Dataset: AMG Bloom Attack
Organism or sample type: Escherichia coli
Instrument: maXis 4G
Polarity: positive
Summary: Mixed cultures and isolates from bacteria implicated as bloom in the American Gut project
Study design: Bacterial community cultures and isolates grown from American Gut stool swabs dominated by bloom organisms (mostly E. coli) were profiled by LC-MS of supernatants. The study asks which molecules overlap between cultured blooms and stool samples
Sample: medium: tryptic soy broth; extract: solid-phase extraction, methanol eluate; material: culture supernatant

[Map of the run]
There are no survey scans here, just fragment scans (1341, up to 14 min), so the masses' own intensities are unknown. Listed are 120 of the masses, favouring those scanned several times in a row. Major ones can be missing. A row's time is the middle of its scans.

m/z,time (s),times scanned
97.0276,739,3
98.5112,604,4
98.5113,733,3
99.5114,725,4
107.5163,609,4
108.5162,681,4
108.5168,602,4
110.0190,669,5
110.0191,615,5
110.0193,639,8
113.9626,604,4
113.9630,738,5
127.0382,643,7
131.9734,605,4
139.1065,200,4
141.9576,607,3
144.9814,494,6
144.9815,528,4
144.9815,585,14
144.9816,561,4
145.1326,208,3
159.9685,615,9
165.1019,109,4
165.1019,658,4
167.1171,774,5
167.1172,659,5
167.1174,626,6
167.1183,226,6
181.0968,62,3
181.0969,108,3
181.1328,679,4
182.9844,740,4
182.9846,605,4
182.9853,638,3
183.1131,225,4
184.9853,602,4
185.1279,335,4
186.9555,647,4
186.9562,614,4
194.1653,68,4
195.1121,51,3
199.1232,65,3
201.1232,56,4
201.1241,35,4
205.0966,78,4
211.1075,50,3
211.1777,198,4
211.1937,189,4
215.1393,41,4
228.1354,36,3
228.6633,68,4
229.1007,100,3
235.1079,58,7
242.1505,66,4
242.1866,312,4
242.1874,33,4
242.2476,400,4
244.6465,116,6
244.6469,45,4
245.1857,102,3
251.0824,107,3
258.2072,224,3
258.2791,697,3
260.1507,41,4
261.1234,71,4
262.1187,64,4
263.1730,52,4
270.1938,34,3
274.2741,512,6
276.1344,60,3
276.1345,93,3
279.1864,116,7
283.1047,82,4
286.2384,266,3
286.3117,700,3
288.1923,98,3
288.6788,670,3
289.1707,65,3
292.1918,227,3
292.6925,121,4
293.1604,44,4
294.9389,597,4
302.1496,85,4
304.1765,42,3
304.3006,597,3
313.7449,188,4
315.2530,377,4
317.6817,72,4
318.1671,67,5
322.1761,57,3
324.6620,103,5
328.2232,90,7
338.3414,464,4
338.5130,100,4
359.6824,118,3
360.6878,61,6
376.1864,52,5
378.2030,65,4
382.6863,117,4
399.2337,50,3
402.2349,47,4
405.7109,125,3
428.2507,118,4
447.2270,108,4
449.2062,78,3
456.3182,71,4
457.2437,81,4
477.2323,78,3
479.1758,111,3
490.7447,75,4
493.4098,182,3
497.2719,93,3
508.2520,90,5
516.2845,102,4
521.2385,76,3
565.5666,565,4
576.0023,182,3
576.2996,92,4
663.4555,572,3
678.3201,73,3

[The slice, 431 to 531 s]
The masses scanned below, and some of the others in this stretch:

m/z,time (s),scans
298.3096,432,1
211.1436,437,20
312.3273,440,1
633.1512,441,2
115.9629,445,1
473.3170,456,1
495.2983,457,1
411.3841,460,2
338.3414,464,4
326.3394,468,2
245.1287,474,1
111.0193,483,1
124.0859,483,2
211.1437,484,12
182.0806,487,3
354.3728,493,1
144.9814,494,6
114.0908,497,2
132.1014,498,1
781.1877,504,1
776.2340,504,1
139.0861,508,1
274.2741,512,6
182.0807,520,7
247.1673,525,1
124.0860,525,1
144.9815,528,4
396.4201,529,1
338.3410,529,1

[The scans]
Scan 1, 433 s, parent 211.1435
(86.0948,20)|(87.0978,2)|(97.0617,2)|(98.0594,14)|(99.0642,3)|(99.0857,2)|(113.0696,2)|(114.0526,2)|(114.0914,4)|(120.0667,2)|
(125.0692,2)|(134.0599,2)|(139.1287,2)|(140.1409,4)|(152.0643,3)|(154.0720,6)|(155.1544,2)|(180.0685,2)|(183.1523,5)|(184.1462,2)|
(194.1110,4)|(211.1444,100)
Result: Ion formula C11H19N2O2+; adduct and structure open. Confidence 0.99. Class: Carboxylic acids and derivatives.
Peak assignments:
m/z 86.0948 C5H12N+
m/z 98.0594 C5H8NO+
m/z 113.0696 C5H9N2O+
m/z 114.0914 C6H12NO+
m/z 125.0692 C6H9N2O+
m/z 134.0599 C8H8NO+
m/z 155.1544 C9H19N2+
m/z 211.1444 C11H19N2O2+ (precursor)
Candidates for C11H18N2O2 [M+H]+, with the chance of each:
Cyclo(proline-leucine), CC(C)CC1NC(=O)C2CCCN2C1=O: 0.35
CCCCC1NC(=O)C2CCCN2C1=O: 0.04
something else: 0.61

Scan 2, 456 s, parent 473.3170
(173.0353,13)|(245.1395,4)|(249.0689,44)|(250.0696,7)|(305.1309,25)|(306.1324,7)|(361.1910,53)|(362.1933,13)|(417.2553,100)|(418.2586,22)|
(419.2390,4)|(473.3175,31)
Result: Ion C29H46O3P+, likely [M+H]+ of C29H45O3P; structure open. Confidence 0.90. Class: Benzene and substituted derivatives.
Peak assignments:
m/z 173.0353 C7H10O3P+
m/z 305.1309 C17H22O3P+
m/z 361.1910 C21H30O3P+
m/z 417.2553 C25H38O3P+
m/z 473.3175 C29H46O3P+ (precursor)
Candidates for C29H45O3P [M+H]+, with the chance of each:
CC(C)(C)c1ccc(OP(C)(=O)Oc2ccc(C(C)(C)C)cc2C(C)(C)C)c(C(C)(C)C)c1: 0.25
bis(2,4-ditert-butylphenyl) methyl phosphite, COP(Oc1ccc(C(C)(C)C)cc1C(C)(C)C)Oc1ccc(C(C)(C)C)cc1C(C)(C)C: 0.14
Cc1cc(C(C)(C)C)c(OP(O)Oc2ccc(C(C)(C)C)cc2C(C)(C)C)c(C(C)(C)C)c1: 0.11
something else: 0.50

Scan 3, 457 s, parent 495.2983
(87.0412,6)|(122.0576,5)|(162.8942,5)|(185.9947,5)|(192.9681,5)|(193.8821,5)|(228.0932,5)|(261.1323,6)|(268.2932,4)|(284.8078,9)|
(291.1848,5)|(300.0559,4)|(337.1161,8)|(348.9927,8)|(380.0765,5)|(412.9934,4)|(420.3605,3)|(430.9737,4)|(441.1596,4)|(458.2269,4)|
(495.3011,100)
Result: Elutes with scan 2, and together they fit one molecule, C29H45O3P, as [M+H]+ there and [M+Na]+ here. So this ion is probably C29H45NaO3P+.

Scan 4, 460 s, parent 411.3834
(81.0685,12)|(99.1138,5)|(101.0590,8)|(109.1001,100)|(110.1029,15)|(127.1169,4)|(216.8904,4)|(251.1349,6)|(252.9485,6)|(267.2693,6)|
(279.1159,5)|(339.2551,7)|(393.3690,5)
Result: Ion C26H51O3+, likely [M+H]+ of C26H50O3; structure open. This scan alone may not settle the call. Confidence 0.76.
Peak assignments:
m/z 81.0685 C6H9+
m/z 101.0590 C5H9O2+
m/z 109.1001 C8H13+
m/z 267.2693 C18H35O+
m/z 393.3690 C26H49O2+
Candidates for C26H50O3 [M+H]+, with the chance of each:
4-(oxolan-2-yl)butan-2-yl octadecanoate, CCCCCCCCCCCCCCCCCC(=O)OC(C)CCC1CCCO1: 0.24
octyl (Z,12R)-12-hydroxyoctadec-9-enoate, CCCCCCCCOC(=O)CCCCCCCC=CCC(O)CCCCCC: 0.09
something else: 0.67

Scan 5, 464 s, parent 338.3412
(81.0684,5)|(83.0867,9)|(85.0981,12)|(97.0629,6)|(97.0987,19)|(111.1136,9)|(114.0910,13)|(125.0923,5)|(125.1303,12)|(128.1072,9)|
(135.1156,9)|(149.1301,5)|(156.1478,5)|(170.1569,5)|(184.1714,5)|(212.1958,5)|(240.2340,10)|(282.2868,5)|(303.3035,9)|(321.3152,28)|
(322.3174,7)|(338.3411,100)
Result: Ion formula C22H44NO+; adduct and structure open. This scan alone may not settle the call.

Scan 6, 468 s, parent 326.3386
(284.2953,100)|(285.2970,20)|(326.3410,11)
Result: Tentative composition C21H44NO+. Confidence 0.80.
Peak assignments:
m/z 284.2953 C18H38NO+
m/z 326.3410 C21H44NO+ (precursor)
Candidates for C21H43NO [M+H]+, with the chance of each:
N-propan-2-yloctadecanamide, CCCCCCCCCCCCCCCCCC(=O)NC(C)C: 0.08
16-methyl-N-propan-2-ylheptadecanamide, CC(C)CCCCCCCCCCCCCCC(=O)NC(C)C: 0.04
something else: 0.88

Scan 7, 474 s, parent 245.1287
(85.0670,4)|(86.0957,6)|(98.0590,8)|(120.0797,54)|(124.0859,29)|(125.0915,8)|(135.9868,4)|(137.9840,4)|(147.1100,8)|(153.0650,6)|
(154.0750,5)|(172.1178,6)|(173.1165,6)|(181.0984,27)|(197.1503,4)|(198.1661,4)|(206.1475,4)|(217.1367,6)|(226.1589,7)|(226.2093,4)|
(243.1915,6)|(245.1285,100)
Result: Tentative composition C14H17N2O2+. Confidence 0.86.
Peak assignments:
m/z 86.0957 C5H12N+
m/z 98.0590 C5H8NO+
m/z 120.0797 C8H10N+
m/z 153.0650 C7H9N2O2+
m/z 181.0984 C9H13N2O2+
m/z 245.1285 C14H17N2O2+ (precursor)
Candidates for C14H16N2O2 [M+H]+, with the chance of each:
cyclo(L-Phe-D-Pro), O=C1NC(Cc2ccccc2)C(=O)N2CCCC12: 0.35
3-benzyl-6-propan-2-ylidenepiperazine-2,5-dione, CC(C)=C1NC(=O)C(Cc2ccccc2)NC1=O: 0.03
something else: 0.62

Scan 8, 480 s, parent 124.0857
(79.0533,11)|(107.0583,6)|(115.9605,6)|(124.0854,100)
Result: Tentative composition C6H10N3+. This scan alone may not settle the call.

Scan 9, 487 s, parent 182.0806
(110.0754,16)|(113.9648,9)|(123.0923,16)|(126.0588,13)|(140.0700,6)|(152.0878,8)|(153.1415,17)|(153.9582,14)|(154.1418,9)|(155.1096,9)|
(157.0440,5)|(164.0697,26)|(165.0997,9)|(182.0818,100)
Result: Tentative composition C9H12NO3+. This scan alone may not settle the call.

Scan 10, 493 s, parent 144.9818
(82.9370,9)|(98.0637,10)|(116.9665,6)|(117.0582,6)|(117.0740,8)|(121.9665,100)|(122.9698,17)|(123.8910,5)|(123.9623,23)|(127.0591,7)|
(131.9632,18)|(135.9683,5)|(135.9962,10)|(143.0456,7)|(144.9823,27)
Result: Likely inorganic or metal-containing ion. Confidence 0.80.

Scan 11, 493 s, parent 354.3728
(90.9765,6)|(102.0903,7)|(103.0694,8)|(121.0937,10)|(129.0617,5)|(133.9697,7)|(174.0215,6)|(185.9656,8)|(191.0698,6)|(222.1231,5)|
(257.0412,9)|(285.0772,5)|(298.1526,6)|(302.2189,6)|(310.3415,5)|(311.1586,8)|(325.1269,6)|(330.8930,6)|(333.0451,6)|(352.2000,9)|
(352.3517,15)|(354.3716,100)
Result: Ion formula C23H48NO+; adduct and structure open. This scan alone may not settle the call.

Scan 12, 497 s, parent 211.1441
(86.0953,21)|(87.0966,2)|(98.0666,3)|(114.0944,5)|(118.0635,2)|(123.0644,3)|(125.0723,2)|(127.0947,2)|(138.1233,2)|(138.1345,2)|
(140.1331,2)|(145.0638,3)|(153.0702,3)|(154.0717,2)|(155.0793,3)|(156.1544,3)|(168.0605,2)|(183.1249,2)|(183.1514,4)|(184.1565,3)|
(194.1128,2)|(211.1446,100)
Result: Tentative composition C11H19N2O2+.

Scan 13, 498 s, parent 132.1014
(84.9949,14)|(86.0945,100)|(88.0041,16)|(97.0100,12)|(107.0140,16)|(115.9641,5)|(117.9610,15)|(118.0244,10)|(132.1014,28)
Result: Ion formula C6H14NO2+; adduct and structure open.

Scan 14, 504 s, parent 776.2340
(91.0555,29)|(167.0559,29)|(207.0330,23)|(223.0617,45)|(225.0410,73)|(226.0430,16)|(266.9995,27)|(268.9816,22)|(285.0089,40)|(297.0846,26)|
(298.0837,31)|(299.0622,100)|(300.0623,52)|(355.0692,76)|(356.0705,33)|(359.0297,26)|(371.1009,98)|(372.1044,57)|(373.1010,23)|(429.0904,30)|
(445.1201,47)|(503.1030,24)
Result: Likely siloxane background ion. This scan alone may not settle the call. Confidence 0.93.

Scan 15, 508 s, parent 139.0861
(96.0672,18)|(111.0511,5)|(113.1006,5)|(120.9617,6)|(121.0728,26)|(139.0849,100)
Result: Ion formula C7H11N2O+; adduct and structure open. This scan alone may not settle the call.

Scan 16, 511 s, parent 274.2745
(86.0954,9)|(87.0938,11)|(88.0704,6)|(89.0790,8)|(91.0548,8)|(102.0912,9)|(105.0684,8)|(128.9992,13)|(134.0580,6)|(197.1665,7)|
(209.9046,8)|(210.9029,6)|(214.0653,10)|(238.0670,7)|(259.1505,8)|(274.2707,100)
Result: Tentative composition C16H36NO2+. This scan alone may not settle the call.

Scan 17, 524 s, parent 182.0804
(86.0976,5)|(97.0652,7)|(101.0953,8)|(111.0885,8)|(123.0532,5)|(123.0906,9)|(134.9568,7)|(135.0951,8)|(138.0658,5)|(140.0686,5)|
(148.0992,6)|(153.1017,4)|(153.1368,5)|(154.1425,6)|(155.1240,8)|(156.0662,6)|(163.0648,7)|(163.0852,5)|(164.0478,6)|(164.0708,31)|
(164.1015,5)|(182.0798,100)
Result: Tentative composition C9H12NO3+. This scan alone may not settle the call.

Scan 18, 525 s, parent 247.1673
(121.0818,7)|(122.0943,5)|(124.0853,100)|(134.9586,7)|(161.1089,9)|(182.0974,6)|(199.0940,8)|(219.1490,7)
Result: Tentative composition C12H19N6+. This scan alone may not settle the call. Confidence 0.90.
Peak assignments:
m/z 124.0853 C6H10N3+

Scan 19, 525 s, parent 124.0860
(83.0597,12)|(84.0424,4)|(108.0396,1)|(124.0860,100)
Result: Tentative composition C6H10N3+. Confidence 0.58.
Peak assignments:
m/z 83.0597 C4H7N2+
m/z 124.0860 C6H10N3+ (precursor)

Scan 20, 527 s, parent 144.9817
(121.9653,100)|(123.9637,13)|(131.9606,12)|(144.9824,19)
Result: Likely inorganic or metal-containing ion. Confidence 0.80.

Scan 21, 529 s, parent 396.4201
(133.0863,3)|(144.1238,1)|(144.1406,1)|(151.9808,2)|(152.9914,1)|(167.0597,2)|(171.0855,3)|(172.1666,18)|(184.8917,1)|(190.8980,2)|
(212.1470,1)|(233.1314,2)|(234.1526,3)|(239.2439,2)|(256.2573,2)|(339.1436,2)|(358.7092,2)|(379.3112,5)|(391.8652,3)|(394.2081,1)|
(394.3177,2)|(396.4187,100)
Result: Tentative composition C26H54NO+. This scan alone may not settle the call.

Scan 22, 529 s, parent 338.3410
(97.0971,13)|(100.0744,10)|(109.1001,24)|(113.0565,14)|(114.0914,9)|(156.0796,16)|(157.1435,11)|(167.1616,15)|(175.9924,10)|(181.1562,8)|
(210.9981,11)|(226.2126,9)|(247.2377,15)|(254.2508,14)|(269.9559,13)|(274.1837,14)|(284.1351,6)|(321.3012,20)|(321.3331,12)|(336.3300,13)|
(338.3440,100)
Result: Ion formula C22H44NO+; adduct and structure open. This scan alone may not settle the call.

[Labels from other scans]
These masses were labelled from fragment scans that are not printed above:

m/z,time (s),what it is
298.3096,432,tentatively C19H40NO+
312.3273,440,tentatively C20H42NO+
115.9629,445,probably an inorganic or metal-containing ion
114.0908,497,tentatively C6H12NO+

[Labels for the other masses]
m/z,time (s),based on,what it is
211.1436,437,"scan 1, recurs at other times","C11H19N2O2+ (perhaps background, or a peak's tail)"
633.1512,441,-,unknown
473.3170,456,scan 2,probably C29H45O3P [M+H]+
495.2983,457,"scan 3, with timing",probably [M+Na]+ of the molecule that gives 473.3170 (C29H45O3P)
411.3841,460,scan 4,probably C26H50O3 [M+H]+
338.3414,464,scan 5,probably C22H44NO+
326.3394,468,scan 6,tentatively C21H44NO+
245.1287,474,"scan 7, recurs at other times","tentatively C14H17N2O2+ (perhaps background, or a peak's tail)"
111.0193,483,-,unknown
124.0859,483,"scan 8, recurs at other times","tentatively C6H10N3+ (perhaps background, or a peak's tail)"
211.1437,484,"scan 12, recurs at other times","tentatively C11H19N2O2+ (perhaps background, or a peak's tail)"
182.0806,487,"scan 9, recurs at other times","tentatively C9H12NO3+ (perhaps background, or a peak's tail)"
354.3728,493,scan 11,probably C23H48NO+
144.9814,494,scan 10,probably an inorganic or metal-containing ion
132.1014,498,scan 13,probably C6H14NO2+
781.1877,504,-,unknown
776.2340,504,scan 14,probably a siloxane background ion
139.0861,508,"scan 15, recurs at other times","probably C7H11N2O+ (perhaps background, or a peak's tail)"
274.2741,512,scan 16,tentatively C16H36NO2+
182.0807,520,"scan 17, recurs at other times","tentatively C9H12NO3+ (perhaps background, or a peak's tail)"
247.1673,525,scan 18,tentatively C12H19N6+
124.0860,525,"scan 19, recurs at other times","tentatively C6H10N3+ (perhaps background, or a peak's tail)"
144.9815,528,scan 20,probably an inorganic or metal-containing ion
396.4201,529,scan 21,tentatively C26H54NO+
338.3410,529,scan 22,probably C22H44NO+

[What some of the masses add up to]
- At 456 s, 2 masses probably come from one molecule, C29H45O3P: 473.3170 [M+H]+ and 495.2983 [M+Na]+.